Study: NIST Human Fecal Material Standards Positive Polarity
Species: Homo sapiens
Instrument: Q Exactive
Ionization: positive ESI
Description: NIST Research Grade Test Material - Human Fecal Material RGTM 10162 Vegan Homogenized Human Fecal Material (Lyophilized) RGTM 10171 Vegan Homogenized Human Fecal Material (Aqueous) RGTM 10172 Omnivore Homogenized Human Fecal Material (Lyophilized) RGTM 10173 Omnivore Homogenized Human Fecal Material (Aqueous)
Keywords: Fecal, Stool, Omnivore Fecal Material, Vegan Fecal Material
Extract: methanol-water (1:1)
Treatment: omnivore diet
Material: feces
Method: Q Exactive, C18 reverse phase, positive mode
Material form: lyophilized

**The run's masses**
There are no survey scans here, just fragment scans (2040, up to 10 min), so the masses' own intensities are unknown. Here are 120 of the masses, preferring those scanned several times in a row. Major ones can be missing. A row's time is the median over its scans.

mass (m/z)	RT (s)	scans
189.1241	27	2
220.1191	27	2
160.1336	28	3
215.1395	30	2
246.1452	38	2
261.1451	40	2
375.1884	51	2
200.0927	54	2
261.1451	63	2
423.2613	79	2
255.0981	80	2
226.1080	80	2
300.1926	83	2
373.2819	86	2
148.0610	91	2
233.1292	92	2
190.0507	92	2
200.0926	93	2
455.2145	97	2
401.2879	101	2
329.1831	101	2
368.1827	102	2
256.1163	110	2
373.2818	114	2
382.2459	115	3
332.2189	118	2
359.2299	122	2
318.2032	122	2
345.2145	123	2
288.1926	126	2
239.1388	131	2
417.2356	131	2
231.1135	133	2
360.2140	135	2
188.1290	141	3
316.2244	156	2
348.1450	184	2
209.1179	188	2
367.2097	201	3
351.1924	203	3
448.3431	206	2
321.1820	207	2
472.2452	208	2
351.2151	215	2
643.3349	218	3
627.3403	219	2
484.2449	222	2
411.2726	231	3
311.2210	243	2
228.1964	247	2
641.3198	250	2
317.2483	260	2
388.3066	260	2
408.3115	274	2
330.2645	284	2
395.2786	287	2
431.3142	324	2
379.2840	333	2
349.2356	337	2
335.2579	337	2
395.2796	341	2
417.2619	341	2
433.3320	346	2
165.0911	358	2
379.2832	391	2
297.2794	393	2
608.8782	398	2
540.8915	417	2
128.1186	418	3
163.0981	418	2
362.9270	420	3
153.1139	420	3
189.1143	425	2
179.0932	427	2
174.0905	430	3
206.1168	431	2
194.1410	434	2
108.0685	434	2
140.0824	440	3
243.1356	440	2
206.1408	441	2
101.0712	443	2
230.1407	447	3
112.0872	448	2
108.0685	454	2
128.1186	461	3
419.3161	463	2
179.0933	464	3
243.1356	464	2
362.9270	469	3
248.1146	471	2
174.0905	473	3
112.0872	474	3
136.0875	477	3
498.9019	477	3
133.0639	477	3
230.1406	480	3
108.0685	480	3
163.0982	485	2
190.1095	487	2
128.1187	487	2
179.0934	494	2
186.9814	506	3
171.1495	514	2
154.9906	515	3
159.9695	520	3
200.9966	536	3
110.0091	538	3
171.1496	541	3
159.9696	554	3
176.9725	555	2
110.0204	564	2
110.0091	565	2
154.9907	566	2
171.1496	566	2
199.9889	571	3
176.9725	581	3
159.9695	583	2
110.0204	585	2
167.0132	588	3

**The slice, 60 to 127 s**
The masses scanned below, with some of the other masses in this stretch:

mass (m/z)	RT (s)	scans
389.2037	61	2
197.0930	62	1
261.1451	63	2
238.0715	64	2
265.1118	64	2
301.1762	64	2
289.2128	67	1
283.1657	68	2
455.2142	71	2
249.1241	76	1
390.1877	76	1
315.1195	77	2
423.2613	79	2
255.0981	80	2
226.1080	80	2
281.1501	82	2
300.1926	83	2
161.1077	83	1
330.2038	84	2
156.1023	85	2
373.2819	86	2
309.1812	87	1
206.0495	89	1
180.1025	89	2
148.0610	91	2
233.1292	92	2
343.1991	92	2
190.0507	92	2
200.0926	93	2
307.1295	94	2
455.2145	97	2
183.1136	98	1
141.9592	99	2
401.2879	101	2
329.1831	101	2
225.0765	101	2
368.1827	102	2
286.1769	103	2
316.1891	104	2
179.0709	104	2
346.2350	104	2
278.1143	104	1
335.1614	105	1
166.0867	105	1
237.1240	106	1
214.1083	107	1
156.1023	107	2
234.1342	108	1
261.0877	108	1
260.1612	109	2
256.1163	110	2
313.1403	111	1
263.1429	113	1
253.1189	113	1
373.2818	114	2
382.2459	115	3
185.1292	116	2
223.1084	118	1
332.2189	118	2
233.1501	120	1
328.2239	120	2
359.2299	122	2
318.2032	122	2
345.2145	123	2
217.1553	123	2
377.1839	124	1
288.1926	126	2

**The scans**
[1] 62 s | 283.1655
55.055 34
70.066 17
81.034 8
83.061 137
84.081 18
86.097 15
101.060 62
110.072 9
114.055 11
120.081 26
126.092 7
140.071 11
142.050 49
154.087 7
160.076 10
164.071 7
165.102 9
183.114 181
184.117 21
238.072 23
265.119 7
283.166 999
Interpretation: C14H23N2O4+; most likely C14H22N2O4 as [M+H]+. No structure assigned. This scan alone may not settle the call.
Annotated peaks:
  283.166 C14H23N2O4+ (precursor)
  183.114 C9H15N2O2+ (loss of C5H8O2)
  165.102 C9H13N2O+ (loss of C5H10O3)
  154.087 C8H12NO2+ (loss of C6H11NO2)
  142.050 C6H8NO3+ (loss of C8H15NO)
  140.071 C7H10NO2+ (loss of C7H13NO2)
  126.092 C7H12NO+ (loss of C7H11NO3)
  120.081 C8H10N+ (loss of C6H13NO4)
  114.055 C5H8NO2+ (loss of C9H15NO2)
  101.060 C5H9O2+ (loss of C9H14N2O2)
  86.097 C5H12N+ (loss of C9H11NO4)
  84.081 C5H10N+ (loss of C9H13NO4)
  83.061 C4H7N2+
  81.034 C5H5O+
  70.066 C4H8N+
  55.055 C4H7+

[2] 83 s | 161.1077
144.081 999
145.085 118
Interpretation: Tentatively Tryptamine, NCCc1c[nH]c2ccccc12 (C10H12N2, [M+H]+). Class: Indoles and derivatives.
Possible structures for C10H12N2 [M+H]+ (probability):
  Tryptamine, NCCc1c[nH]c2ccccc12, p=0.69
  not listed, p=0.31
Annotated peaks:
  144.081 C10H10N+ (loss of NH3)

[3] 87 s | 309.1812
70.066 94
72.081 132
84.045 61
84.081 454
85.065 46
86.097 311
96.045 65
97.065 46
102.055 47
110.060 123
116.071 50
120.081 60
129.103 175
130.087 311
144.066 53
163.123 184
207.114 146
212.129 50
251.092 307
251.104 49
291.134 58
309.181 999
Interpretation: The ion is C16H25N2O4+. This scan alone may not settle the call.
Annotated peaks:
  309.181 C16H25N2O4+ (precursor)
  251.104 C12H15N2O4+ (loss of C4H10)
  212.129 C11H18NO3+ (loss of C5H7NO)
  207.114 C11H15N2O2+ (loss of C5H10O2)
  163.123 C10H15N2+ (loss of C6H10O4)
  144.066 C6H10NO3+ (loss of C10H15NO)
  130.087 C6H12NO2+ (loss of C10H13NO2)
  129.103 C6H13N2O+ (loss of C10H12O3)
  120.081 C8H10N+ (loss of C8H15NO4)
  116.071 C5H10NO2+ (loss of C11H15NO2)
  110.060 C6H8NO+ (loss of C10H17NO3)
  102.055 C4H8NO2+
  97.065 C6H9O+
  96.045 C5H6NO+
  86.097 C5H12N+
  85.065 C5H9O+
  84.081 C5H10N+
  84.045 C4H6NO+
  72.081 C4H10N+
  70.066 C4H8N+

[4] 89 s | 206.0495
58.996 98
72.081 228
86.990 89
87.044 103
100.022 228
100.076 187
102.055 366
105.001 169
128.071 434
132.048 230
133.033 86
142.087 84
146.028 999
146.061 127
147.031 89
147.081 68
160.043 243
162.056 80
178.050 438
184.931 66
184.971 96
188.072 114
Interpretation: Ion formula probably C7H12NO4S+. This scan alone may not settle the call.
Annotated peaks:
  160.043 C6H10NO2S+ (loss of CH2O2)
  146.028 C5H8NO2S+ (loss of C2H4O2)
  142.087 C7H12NO2+ (loss of O2S)
  133.033 C5H9O2S+ (loss of C2H3NO2)
  132.048 C5H10NOS+ (loss of C2H2O3)
  128.071 C6H10NO2+ (loss of CH2O2S)
  105.001 C3H5O2S+ (loss of C4H7NO2)
  102.055 C4H8NO2+ (loss of C3H4O2S)
  100.076 C5H10NO+ (loss of C2H2O3S)
  100.022 C4H6NS+ (loss of C3H6O4)
  87.044 C4H7O2+ (loss of C3H5NO2S)
  86.990 C3H3OS+ (loss of C4H9NO3)
  72.081 C4H10N+ (loss of C3H2O4S)
  58.996 C2H3S+ (loss of C5H9NO4)

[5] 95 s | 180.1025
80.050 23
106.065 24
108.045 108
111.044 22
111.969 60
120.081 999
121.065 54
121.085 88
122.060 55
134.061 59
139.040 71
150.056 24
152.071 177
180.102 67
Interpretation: C10H14NO2+; most likely C10H13NO2 as [M+H]+. No structure assigned.
Possible structures for C10H13NO2 [M+H]+ (probability):
  N-[4-(2-hydroxyethyl)phenyl]acetamide, CC(=O)Nc1ccc(CCO)cc1, p=0.06
  Methyl l-phenylalaninate, COC(=O)C(N)Cc1ccccc1, p=0.04
  not listed, p=0.90
Annotated peaks:
  180.102 C10H14NO2+ (precursor)
  152.071 C8H10NO2+ (loss of C2H4)
  134.061 C8H8NO+ (loss of C2H6O)
  122.060 C7H8NO+ (loss of C3H6O)
  121.065 C8H9O+ (loss of C2H5NO)
  120.081 C8H10N+ (loss of C2H4O2)
  108.045 C6H6NO+ (loss of C4H8O)

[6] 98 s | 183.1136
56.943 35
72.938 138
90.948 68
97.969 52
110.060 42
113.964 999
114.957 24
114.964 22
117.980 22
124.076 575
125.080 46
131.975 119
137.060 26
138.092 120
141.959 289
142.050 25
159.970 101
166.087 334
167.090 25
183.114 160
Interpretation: Ion formula probably C9H15N2O2+. Possibly formed in the source. Some main peaks are unassigned, so the spectrum may be mixed.

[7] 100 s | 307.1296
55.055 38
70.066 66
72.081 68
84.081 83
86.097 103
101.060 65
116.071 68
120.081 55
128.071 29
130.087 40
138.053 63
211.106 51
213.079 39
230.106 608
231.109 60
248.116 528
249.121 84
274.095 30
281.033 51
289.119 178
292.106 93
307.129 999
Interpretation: Ion formula probably C15H19N2O5+.
Annotated peaks:
  307.129 C15H19N2O5+ (precursor)
  292.106 C14H16N2O5+•
  289.119 C15H17N2O4+ (loss of H2O)
  248.116 C13H16N2O3+•
  230.106 C13H14N2O2+•
  130.087 C6H12NO2+ (loss of C9H7NO3)
  128.071 C6H10NO2+ (loss of C9H9NO3)
  120.081 C8H10N+ (loss of C7H9NO5)
  116.071 C5H10NO2+ (loss of C10H9NO3)
  101.060 C5H9O2+
  86.097 C5H12N+
  84.081 C5H10N+
  72.081 C4H10N+
  70.066 C4H8N+
  55.055 C4H7+

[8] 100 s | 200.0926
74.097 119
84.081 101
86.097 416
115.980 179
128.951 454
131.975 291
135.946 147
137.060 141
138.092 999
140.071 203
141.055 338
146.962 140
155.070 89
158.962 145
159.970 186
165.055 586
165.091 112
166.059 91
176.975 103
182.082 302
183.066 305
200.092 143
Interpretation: Ion formula probably C9H14NO4+.
Annotated peaks:
  200.092 C9H14NO4+ (precursor)
  183.066 C9H11O4+ (loss of NH3)
  182.082 C9H12NO3+ (loss of H2O)
  165.055 C9H9O3+ (loss of H2O + NH3)
  155.070 C8H11O3+ (loss of CH3NO)
  141.055 C7H9O3+ (loss of C2H5NO)
  140.071 C7H10NO2+ (loss of C2H4O2)
  138.092 C8H12NO+ (loss of CH2O3)
  137.060 C8H9O2+ (loss of CH5NO2)
  86.097 C5H12N+ (loss of C4H2O4)
  84.081 C5H10N+ (loss of C4H4O4)

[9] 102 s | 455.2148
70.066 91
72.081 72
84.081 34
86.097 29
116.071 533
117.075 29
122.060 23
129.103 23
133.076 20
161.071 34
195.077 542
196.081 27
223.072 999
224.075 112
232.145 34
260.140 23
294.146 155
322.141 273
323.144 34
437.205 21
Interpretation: Ranked ion formulas (unconfirmed): C20H31N4O8+ 0.60. The first would be C20H30N4O8 as [M+H]+. If C20H31N4O8+: assigned product ions: 322.141 C15H20N3O5+, 294.146 C14H20N3O4+, 223.072 C10H11N2O4+, 195.077 C9H11N2O3+, 116.071 C5H10NO2+, 72.081 C4H10N+, 70.066 C4H8N+.

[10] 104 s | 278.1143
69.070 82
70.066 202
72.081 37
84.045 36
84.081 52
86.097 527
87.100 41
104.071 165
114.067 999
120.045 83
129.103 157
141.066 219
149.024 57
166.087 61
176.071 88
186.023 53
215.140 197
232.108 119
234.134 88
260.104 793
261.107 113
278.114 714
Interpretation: The ion is C13H16N3O4+.
Annotated peaks:
  278.114 C13H16N3O4+ (precursor)
  260.104 C13H14N3O3+ (loss of H2O)
  232.108 C12H14N3O2+ (loss of CH2O2)
  176.071 C10H10NO2+ (loss of C3H6N2O2)
  166.087 C9H12NO2+ (loss of C4H4N2O2)
  149.024 C8H5O3+ (loss of C5H11N3O)
  141.066 C6H9N2O2+ (loss of C7H7NO2)
  120.045 C7H6NO+ (loss of C6H10N2O3)
  114.067 C4H8N3O+ (loss of C9H8O3)
  104.071 C4H10NO2+ (loss of C9H6N2O2)
  86.097 C5H12N+ (loss of C8H4N2O4)
  84.081 C5H10N+ (loss of C8H6N2O4)
  70.066 C4H8N+
  69.070 C5H9+

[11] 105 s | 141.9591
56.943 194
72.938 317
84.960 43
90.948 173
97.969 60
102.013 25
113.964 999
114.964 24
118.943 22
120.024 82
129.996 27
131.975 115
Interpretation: Likely inorganic or metal-containing ion.

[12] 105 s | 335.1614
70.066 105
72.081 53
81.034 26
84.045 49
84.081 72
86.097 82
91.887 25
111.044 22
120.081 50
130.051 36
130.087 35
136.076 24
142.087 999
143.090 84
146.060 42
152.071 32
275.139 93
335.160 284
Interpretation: C17H23N2O5+; most likely C17H22N2O5 as [M+H]+. No structure assigned. Class: Carboxylic acids and derivatives.
Annotated peaks:
  335.160 C17H23N2O5+ (precursor)
  275.139 C15H19N2O3+ (loss of C2H4O2)
  146.060 C9H8NO+ (loss of C8H15NO4)
  142.087 C7H12NO2+ (loss of C10H11NO3)
  120.081 C8H10N+
  86.097 C5H12N+
  84.081 C5H10N+
  84.045 C4H6NO+
  72.081 C4H10N+
  70.066 C4H8N+

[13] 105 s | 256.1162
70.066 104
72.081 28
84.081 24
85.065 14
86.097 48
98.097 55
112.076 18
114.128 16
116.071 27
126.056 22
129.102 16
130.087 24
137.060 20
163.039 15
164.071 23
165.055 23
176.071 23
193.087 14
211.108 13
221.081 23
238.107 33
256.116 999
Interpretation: Tentatively Methyl pantothenate, COC(=O)CCNC(=O)C(O)C(C)(C)CO (C10H19NO5, [M+Na]+). Class: Carboxylic acids and derivatives. This ion alone may not settle the call.
Annotated peaks:
  256.116 C10H19NNaO5+ (precursor)
  238.107 C10H17NNaO4+ (loss of H2O)
  165.055 C9H9O3+
  164.071 C9H10NO2+
  137.060 C8H9O2+
  130.087 C6H12NO2+ (loss of C4H7NaO3)
  126.056 C6H8NO2+
  116.071 C5H10NO2+ (loss of C5H9NaO3)
  114.128 C7H16N+ (loss of C3H3NaO5)
  112.076 C6H10NO+ (loss of C4H9NaO4)
  98.097 C6H12N+ (loss of C4H7NaO5)
  86.097 C5H12N+ (loss of C5H7NaO5)
  85.065 C5H9O+ (loss of C5H10NNaO4)
  84.081 C5H10N+ (loss of C5H9NaO5)
  72.081 C4H10N+ (loss of C6H9NaO5)
  70.066 C4H8N+ (loss of C6H11NaO5)

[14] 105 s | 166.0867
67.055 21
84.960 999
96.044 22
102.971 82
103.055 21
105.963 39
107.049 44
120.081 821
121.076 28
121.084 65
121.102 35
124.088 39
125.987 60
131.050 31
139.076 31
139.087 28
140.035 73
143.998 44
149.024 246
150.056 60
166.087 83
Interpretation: C9H12NO2+; most likely C9H11NO2 as [M+H]+. No structure assigned. Some main peaks are unassigned, so the spectrum may be mixed.

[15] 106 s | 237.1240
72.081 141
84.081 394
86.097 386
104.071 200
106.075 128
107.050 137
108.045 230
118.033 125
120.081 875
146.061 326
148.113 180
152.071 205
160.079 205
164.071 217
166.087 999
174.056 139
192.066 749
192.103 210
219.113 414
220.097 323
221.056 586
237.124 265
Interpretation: C12H17N2O3+; most likely C12H16N2O3 as [M+H]+. No structure assigned.
Annotated peaks:
  237.124 C12H17N2O3+ (precursor)
  220.097 C12H14NO3+ (loss of NH3)
  219.113 C12H15N2O2+ (loss of H2O)
  192.103 C11H14NO2+ (loss of CH3NO)
  192.066 C10H10NO3+ (loss of C2H7N)
  174.056 C10H8NO2+
  166.087 C9H12NO2+ (loss of C3H5NO)
  164.071 C9H10NO2+ (loss of C3H7NO)
  152.071 C8H10NO2+ (loss of C4H7NO)
  148.113 C10H14N+ (loss of C2H3NO3)
  146.061 C9H8NO+ (loss of C3H9NO2)
  120.081 C8H10N+ (loss of C4H7NO3)
  108.045 C6H6NO+ (loss of C6H11NO2)
  107.050 C7H7O+ (loss of C5H10N2O2)
  104.071 C4H10NO2+ (loss of C8H7NO)
  86.097 C5H12N+ (loss of C7H5NO3)
  84.081 C5H10N+ (loss of C7H7NO3)
  72.081 C4H10N+ (loss of C8H7NO3)

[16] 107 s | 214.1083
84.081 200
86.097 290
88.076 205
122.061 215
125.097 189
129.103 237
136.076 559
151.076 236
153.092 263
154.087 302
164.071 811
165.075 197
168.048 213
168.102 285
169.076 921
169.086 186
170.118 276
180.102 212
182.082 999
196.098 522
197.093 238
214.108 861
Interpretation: C10H16NO4+; most likely C10H15NO4 as [M+H]+. No structure assigned.
Annotated peaks:
  214.108 C10H16NO4+ (precursor)
  196.098 C10H14NO3+ (loss of H2O)
  182.082 C9H12NO3+ (loss of CH4O)
  170.118 C9H16NO2+ (loss of CO2)
  169.086 C9H13O3+ (loss of CH3NO)
  168.102 C9H14NO2+ (loss of CH2O2)
  164.071 C9H10NO2+
  154.087 C8H12NO2+ (loss of C2H4O2)
  153.092 C9H13O2+ (loss of CH3NO2)
  151.076 C9H11O2+ (loss of CH5NO2)
  136.076 C8H10NO+ (loss of C2H6O3)
  125.097 C8H13O+ (loss of C2H3NO3)
  122.061 C7H8NO+ (loss of C3H8O3)
  88.076 C4H10NO+ (loss of C6H6O3)
  86.097 C5H12N+ (loss of C5H4O4)
  84.081 C5H10N+ (loss of C5H6O4)

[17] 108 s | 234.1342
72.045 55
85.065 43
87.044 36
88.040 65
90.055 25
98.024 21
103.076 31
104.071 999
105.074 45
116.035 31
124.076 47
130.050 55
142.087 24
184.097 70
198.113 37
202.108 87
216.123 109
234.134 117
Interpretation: Elutes with scan 13, and together they fit one molecule, C10H19NO5, as [M+Na]+ there and [M+H]+ here. Tentatively Methyl pantothenate, COC(=O)CCNC(=O)C(O)C(C)(C)CO (C10H19NO5, [M+H]+). Class: Carboxylic acids and derivatives.
Possible structures for C10H19NO5 [M+H]+ (probability):
  Methyl pantothenate, COC(=O)CCNC(=O)C(O)C(C)(C)CO, p=0.65
  not listed, p=0.35
Annotated peaks:
  234.134 C10H20NO5+ (precursor)
  216.123 C10H18NO4+ (loss of H2O)
  202.108 C9H16NO4+ (loss of CH4O)
  184.097 C9H14NO3+
  130.050 C5H8NO3+ (loss of C5H12O2)
  124.076 C7H10NO+
  104.071 C4H10NO2+ (loss of C6H10O3)
  88.040 C3H6NO2+ (loss of C7H14O3)
  85.065 C5H9O+ (loss of C5H11NO4)
  72.045 C3H6NO+ (loss of C7H14O4)

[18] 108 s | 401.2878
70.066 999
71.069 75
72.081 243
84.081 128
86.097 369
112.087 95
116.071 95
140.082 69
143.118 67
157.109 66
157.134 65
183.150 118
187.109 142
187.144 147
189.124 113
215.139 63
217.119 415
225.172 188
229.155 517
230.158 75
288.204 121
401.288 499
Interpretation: Tentatively Arg-Ile-Ile, CCC(C)C(NC(=O)C(NC(=O)C(N)CCCN=C(N)N)C(C)CC)C(=O)O or a related isomer (C18H36N6O4, [M+H]+). Class: Polypeptides.
Possible structures for C18H36N6O4 [M+H]+ (probability):
  Arg-Ile-Ile, CCC(C)C(NC(=O)C(NC(=O)C(N)CCCN=C(N)N)C(C)CC)C(=O)O, p=0.11
  Arg-Leu-Ile, CCC(C)C(NC(=O)C(CC(C)C)NC(=O)C(N)CCCN=C(N)N)C(=O)O, p=0.05
  Arg-Leu-Leu, CC(C)CC(NC(=O)C(CC(C)C)NC(=O)C(N)CCCN=C(N)N)C(=O)O, p=0.04
  Arg-Ile-Leu, CCC(C)C(NC(=O)C(N)CCCN=C(N)N)C(=O)NC(CC(C)C)C(=O)O, p=0.04
  not listed, p=0.76
Annotated peaks:
  401.288 C18H37N6O4+ (precursor)
  288.204 C12H26N5O3+ (loss of C6H11NO)
  229.155 C11H21N2O3+ (loss of C7H16N4O)
  225.172 C11H21N4O+ (loss of C7H16N2O3)
  217.119 C9H17N2O4+ (loss of C9H20N4)
  215.139 C10H19N2O3+ (loss of C8H18N4O)
  189.124 C8H17N2O3+
  187.144 C9H19N2O2+
  187.109 C8H15N2O3+
  183.150 C10H19N2O+
  157.134 C8H17N2O+
  157.109 C6H13N4O+
  143.118 C7H15N2O+
  140.082 C6H10N3O+
  116.071 C5H10NO2+
  112.087 C5H10N3+
  86.097 C5H12N+
  84.081 C5H10N+
  72.081 C4H10N+
  70.066 C4H8N+

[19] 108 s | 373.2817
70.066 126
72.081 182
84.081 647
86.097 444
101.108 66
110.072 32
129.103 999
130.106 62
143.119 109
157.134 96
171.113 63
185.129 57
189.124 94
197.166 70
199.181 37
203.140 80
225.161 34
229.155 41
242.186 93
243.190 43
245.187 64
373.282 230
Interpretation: Tentatively Lys-Ile-Leu, CCC(C)C(NC(=O)C(N)CCCCN)C(=O)NC(CC(C)C)C(=O)O or a related isomer (C18H36N4O4, [M+H]+). Class: Polypeptides.
Annotated peaks:
  373.282 C18H37N4O4+ (precursor)
  245.187 C12H25N2O3+ (loss of C6H12N2O)
  242.186 C12H24N3O2+ (loss of C6H13NO2)
  229.155 C11H21N2O3+ (loss of C7H16N2O)
  203.140 C9H19N2O3+ (loss of C9H18N2O)
  197.166 C11H21N2O+ (loss of C7H16N2O3)
  189.124 C8H17N2O3+ (loss of C10H20N2O)
  185.129 C9H17N2O2+ (loss of C9H20N2O2)
  171.113 C8H15N2O2+
  157.134 C8H17N2O+
  143.119 C7H15N2O+
  129.103 C6H13N2O+
  101.108 C5H13N2+
  86.097 C5H12N+
  84.081 C5H10N+
  72.081 C4H10N+
  70.066 C4H8N+

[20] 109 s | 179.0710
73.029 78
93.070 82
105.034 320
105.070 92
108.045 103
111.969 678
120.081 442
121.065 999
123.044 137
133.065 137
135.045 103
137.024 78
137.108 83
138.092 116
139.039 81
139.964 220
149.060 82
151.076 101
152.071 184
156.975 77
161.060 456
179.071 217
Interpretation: Mass differences fit H2O to 161.060, CO to 151.076, CH2O2 to 133.065. Small ions: 139.039 C7H7O3+, 123.044 C7H7O2+, 121.065 C8H9O+, 108.045 C6H6NO+, 105.070 C8H9+, 93.070 C7H9+, 73.029 C3H5O2+.

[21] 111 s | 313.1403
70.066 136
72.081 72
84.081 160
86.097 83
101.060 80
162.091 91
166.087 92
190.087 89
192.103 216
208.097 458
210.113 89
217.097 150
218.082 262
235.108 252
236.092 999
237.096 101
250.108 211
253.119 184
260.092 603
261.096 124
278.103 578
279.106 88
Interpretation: C14H21N2O6+; most likely C14H20N2O6 as [M+H]+. No structure assigned.
Annotated peaks:
  278.103 C14H16NO5+ (loss of H2O + NH3)
  260.092 C14H14NO4+ (loss of 2 H2O + NH3)
  253.119 C12H17N2O4+ (loss of C2H4O2)
  250.108 C13H16NO4+ (loss of CH5NO2)
  236.092 C12H14NO4+ (loss of C2H7NO2)
  235.108 C12H15N2O3+ (loss of C2H6O3)
  218.082 C12H12NO3+
  217.097 C12H13N2O2+
  210.113 C11H16NO3+ (loss of C3H5NO3)
  208.097 C11H14NO3+ (loss of C3H7NO3)
  192.103 C11H14NO2+ (loss of C3H7NO4)
  190.087 C11H12NO2+ (loss of C3H9NO4)
  166.087 C9H12NO2+ (loss of C5H9NO4)
  162.091 C10H12NO+ (loss of C4H9NO5)
  101.060 C5H9O2+
  86.097 C5H12N+
  84.081 C5H10N+
  72.081 C4H10N+
  70.066 C4H8N+

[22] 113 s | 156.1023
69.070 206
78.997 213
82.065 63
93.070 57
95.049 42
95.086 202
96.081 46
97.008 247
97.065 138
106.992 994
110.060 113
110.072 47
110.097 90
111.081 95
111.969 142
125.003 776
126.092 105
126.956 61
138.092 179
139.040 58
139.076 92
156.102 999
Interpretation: C8H14NO2+; most likely C8H13NO2 as [M+H]+. No structure assigned. Some main peaks are unassigned, so the spectrum may be mixed.

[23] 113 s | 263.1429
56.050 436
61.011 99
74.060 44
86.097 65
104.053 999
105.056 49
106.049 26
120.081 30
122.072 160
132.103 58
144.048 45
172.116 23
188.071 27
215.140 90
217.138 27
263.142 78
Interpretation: C11H23N2O3S+; most likely C11H22N2O3S as [M+H]+. No structure assigned. Class: Carboxylic acids and derivatives.
Annotated peaks:
  263.142 C11H23N2O3S+ (precursor)
  215.140 C10H19N2O3+ (loss of CH4S)
  144.048 C6H10NOS+ (loss of C5H13NO2)
  132.103 C6H14NO2+ (loss of C5H9NOS)
  104.053 C4H10NS+ (loss of C7H13NO3)
  86.097 C5H12N+ (loss of C6H11NO3S)
  74.060 C3H8NO+ (loss of C8H15NO2S)
  61.011 C2H5S+
  56.050 C3H6N+

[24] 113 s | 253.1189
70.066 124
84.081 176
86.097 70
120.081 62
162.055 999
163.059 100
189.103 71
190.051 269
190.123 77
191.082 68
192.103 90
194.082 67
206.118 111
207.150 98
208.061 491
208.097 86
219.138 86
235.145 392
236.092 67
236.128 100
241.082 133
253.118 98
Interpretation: The ion is C12H17N2O4+.
Annotated peaks:
  253.118 C12H17N2O4+ (precursor)
  236.092 C12H14NO4+ (loss of NH3)
  208.097 C11H14NO3+ (loss of CH3NO)
  208.061 C10H10NO4+ (loss of C2H7N)
  194.082 C10H12NO3+ (loss of C2H5NO)
  192.103 C11H14NO2+ (loss of CH3NO2)
  191.082 C10H11N2O2+ (loss of C2H6O2)
  190.051 C10H8NO3+
  189.103 C11H13N2O+ (loss of CH2O2 + H2O)
  162.055 C9H8NO2+ (loss of C3H9NO2)
  120.081 C8H10N+ (loss of C4H7NO4)
  86.097 C5H12N+ (loss of C7H5NO4)
  84.081 C5H10N+ (loss of C7H7NO4)
  70.066 C4H8N+ (loss of C8H9NO4)

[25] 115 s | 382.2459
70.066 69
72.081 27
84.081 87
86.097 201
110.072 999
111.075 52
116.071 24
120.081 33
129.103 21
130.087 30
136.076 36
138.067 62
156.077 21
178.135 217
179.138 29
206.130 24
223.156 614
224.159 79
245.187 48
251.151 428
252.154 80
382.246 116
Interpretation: C18H32N5O4+; most likely C18H31N5O4 as [M+H]+. No structure assigned. Class: Polypeptides.
Possible structures for C18H31N5O4 [M+H]+ (probability):
  CC(C)CC(NC(=O)C(CC(C)C)NC(=O)C(N)Cc1cnc[nH]1)C(=O)O, p=0.16
  CCC(C)C(NC(=O)C(CC(C)C)NC(=O)C(N)Cc1cnc[nH]1)C(=O)O, p=0.08
  CCC(C)C(NC(=O)C(NC(=O)C(N)Cc1cnc[nH]1)C(C)CC)C(=O)O, p=0.08
  CCC(C)C(NC(=O)C(N)Cc1cnc[nH]1)C(=O)NC(CC(C)C)C(=O)O, p=0.06
  not listed, p=0.62
Annotated peaks:
  382.246 C18H32N5O4+ (precursor)
  251.151 C12H19N4O2+ (loss of C6H13NO2)
  245.187 C12H25N2O3+ (loss of C6H7N3O)
  223.156 C11H19N4O+ (loss of C7H13NO3)
  178.135 C10H16N3+
  138.067 C6H8N3O+
  110.072 C5H8N3+
  86.097 C5H12N+
  84.081 C5H10N+
  70.066 C4H8N+

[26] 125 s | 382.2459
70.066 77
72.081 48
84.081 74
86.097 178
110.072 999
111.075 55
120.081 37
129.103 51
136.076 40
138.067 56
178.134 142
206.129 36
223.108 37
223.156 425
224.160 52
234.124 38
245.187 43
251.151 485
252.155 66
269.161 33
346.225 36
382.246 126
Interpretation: Tentatively CCC(C)C(NC(=O)C(Cc1cnc[nH]1)NC(=O)C(N)CC(C)C)C(=O)O or a related isomer (C18H31N5O4, [M+H]+). Class: Polypeptides.
Annotated peaks:
  382.246 C18H32N5O4+ (precursor)
  251.151 C12H19N4O2+ (loss of C6H13NO2)
  245.187 C12H25N2O3+ (loss of C6H7N3O)
  223.156 C11H19N4O+ (loss of C7H13NO3)
  178.134 C10H16N3+
  138.067 C6H8N3O+
  136.076 C8H10NO+
  129.103 C6H13N2O+
  110.072 C5H8N3+
  86.097 C5H12N+
  84.081 C5H10N+
  72.081 C4H10N+
  70.066 C4H8N+

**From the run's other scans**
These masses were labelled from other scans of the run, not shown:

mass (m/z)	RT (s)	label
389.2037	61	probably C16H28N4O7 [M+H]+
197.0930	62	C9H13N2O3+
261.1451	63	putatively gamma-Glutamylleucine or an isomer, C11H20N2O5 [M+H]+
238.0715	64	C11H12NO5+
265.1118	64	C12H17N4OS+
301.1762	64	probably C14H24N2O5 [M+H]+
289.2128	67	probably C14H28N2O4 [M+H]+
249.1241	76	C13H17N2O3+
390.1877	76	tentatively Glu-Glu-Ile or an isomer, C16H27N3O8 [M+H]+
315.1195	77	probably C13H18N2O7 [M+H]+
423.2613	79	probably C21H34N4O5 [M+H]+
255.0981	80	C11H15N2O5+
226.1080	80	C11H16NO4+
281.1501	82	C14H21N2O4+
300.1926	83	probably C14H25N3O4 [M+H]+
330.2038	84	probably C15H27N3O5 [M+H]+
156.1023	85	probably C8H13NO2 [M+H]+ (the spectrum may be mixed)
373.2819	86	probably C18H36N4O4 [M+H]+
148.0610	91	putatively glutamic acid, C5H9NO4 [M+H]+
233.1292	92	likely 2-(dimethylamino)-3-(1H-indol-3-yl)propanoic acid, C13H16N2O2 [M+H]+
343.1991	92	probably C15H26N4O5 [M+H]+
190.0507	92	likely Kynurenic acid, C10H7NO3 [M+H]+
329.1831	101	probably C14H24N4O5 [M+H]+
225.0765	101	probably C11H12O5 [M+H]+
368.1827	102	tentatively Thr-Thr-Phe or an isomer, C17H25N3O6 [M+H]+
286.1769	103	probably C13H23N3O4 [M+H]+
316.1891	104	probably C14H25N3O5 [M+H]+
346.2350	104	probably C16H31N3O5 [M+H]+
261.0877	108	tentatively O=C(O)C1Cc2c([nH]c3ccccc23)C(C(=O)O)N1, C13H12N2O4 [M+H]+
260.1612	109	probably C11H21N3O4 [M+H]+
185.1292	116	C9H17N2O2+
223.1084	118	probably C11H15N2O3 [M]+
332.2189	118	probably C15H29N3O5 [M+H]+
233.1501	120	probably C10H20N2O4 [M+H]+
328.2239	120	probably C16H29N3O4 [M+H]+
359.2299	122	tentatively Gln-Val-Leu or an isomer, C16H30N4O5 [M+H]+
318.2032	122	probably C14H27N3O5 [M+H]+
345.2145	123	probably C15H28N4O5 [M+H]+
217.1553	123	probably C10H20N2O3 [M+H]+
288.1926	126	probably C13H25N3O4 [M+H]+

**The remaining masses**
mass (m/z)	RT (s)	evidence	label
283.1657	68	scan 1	probably C14H22N2O4 [M+H]+
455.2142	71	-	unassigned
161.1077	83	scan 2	tentatively Tryptamine, C10H12N2 [M+H]+
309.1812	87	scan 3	probably C16H25N2O4+
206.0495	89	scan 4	tentatively C7H12NO4S+
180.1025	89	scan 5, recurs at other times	probably C10H13NO2 [M+H]+ (perhaps background, or a peak's tail)
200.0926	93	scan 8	tentatively C9H14NO4+
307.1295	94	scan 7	tentatively C15H19N2O5+
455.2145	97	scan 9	unassigned
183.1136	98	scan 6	tentatively C9H15N2O2+ (the spectrum may be mixed)
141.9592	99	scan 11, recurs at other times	probably an inorganic or metal-containing ion (perhaps background, or a peak's tail)
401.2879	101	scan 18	tentatively Arg-Ile-Ile or an isomer, C18H36N6O4 [M+H]+
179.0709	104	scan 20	unassigned
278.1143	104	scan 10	C13H16N3O4+
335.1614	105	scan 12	probably C17H22N2O5 [M+H]+
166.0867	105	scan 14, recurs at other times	probably C9H11NO2 [M+H]+ (the spectrum may be mixed) (perhaps background, or a peak's tail)
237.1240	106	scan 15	probably C12H16N2O3 [M+H]+
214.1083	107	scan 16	probably C10H15NO4 [M+H]+
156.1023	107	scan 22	probably C8H13NO2 [M+H]+ (the spectrum may be mixed)
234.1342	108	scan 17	tentatively Methyl pantothenate, C10H19NO5 [M+H]+
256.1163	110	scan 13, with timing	probably [M+Na]+ of the molecule that gives 234.1342 (tentatively Methyl pantothenate)
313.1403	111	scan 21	probably C14H20N2O6 [M+H]+
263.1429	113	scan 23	probably C11H22N2O3S [M+H]+
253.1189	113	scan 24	C12H17N2O4+
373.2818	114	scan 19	tentatively Lys-Ile-Leu or an isomer, C18H36N4O4 [M+H]+
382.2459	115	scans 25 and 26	tentatively CCC(C)C(NC(=O)C(Cc1cnc[nH]1)NC(=O)C(N)CC(C)C)C(=O)O or an isomer, C18H31N5O4 [M+H]+
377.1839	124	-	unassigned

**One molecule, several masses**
- At 108 s, 2 masses probably come from one molecule, tentatively Methyl pantothenate (C10H19NO5): 234.1342 [M+H]+ and 256.1163 [M+Na]+.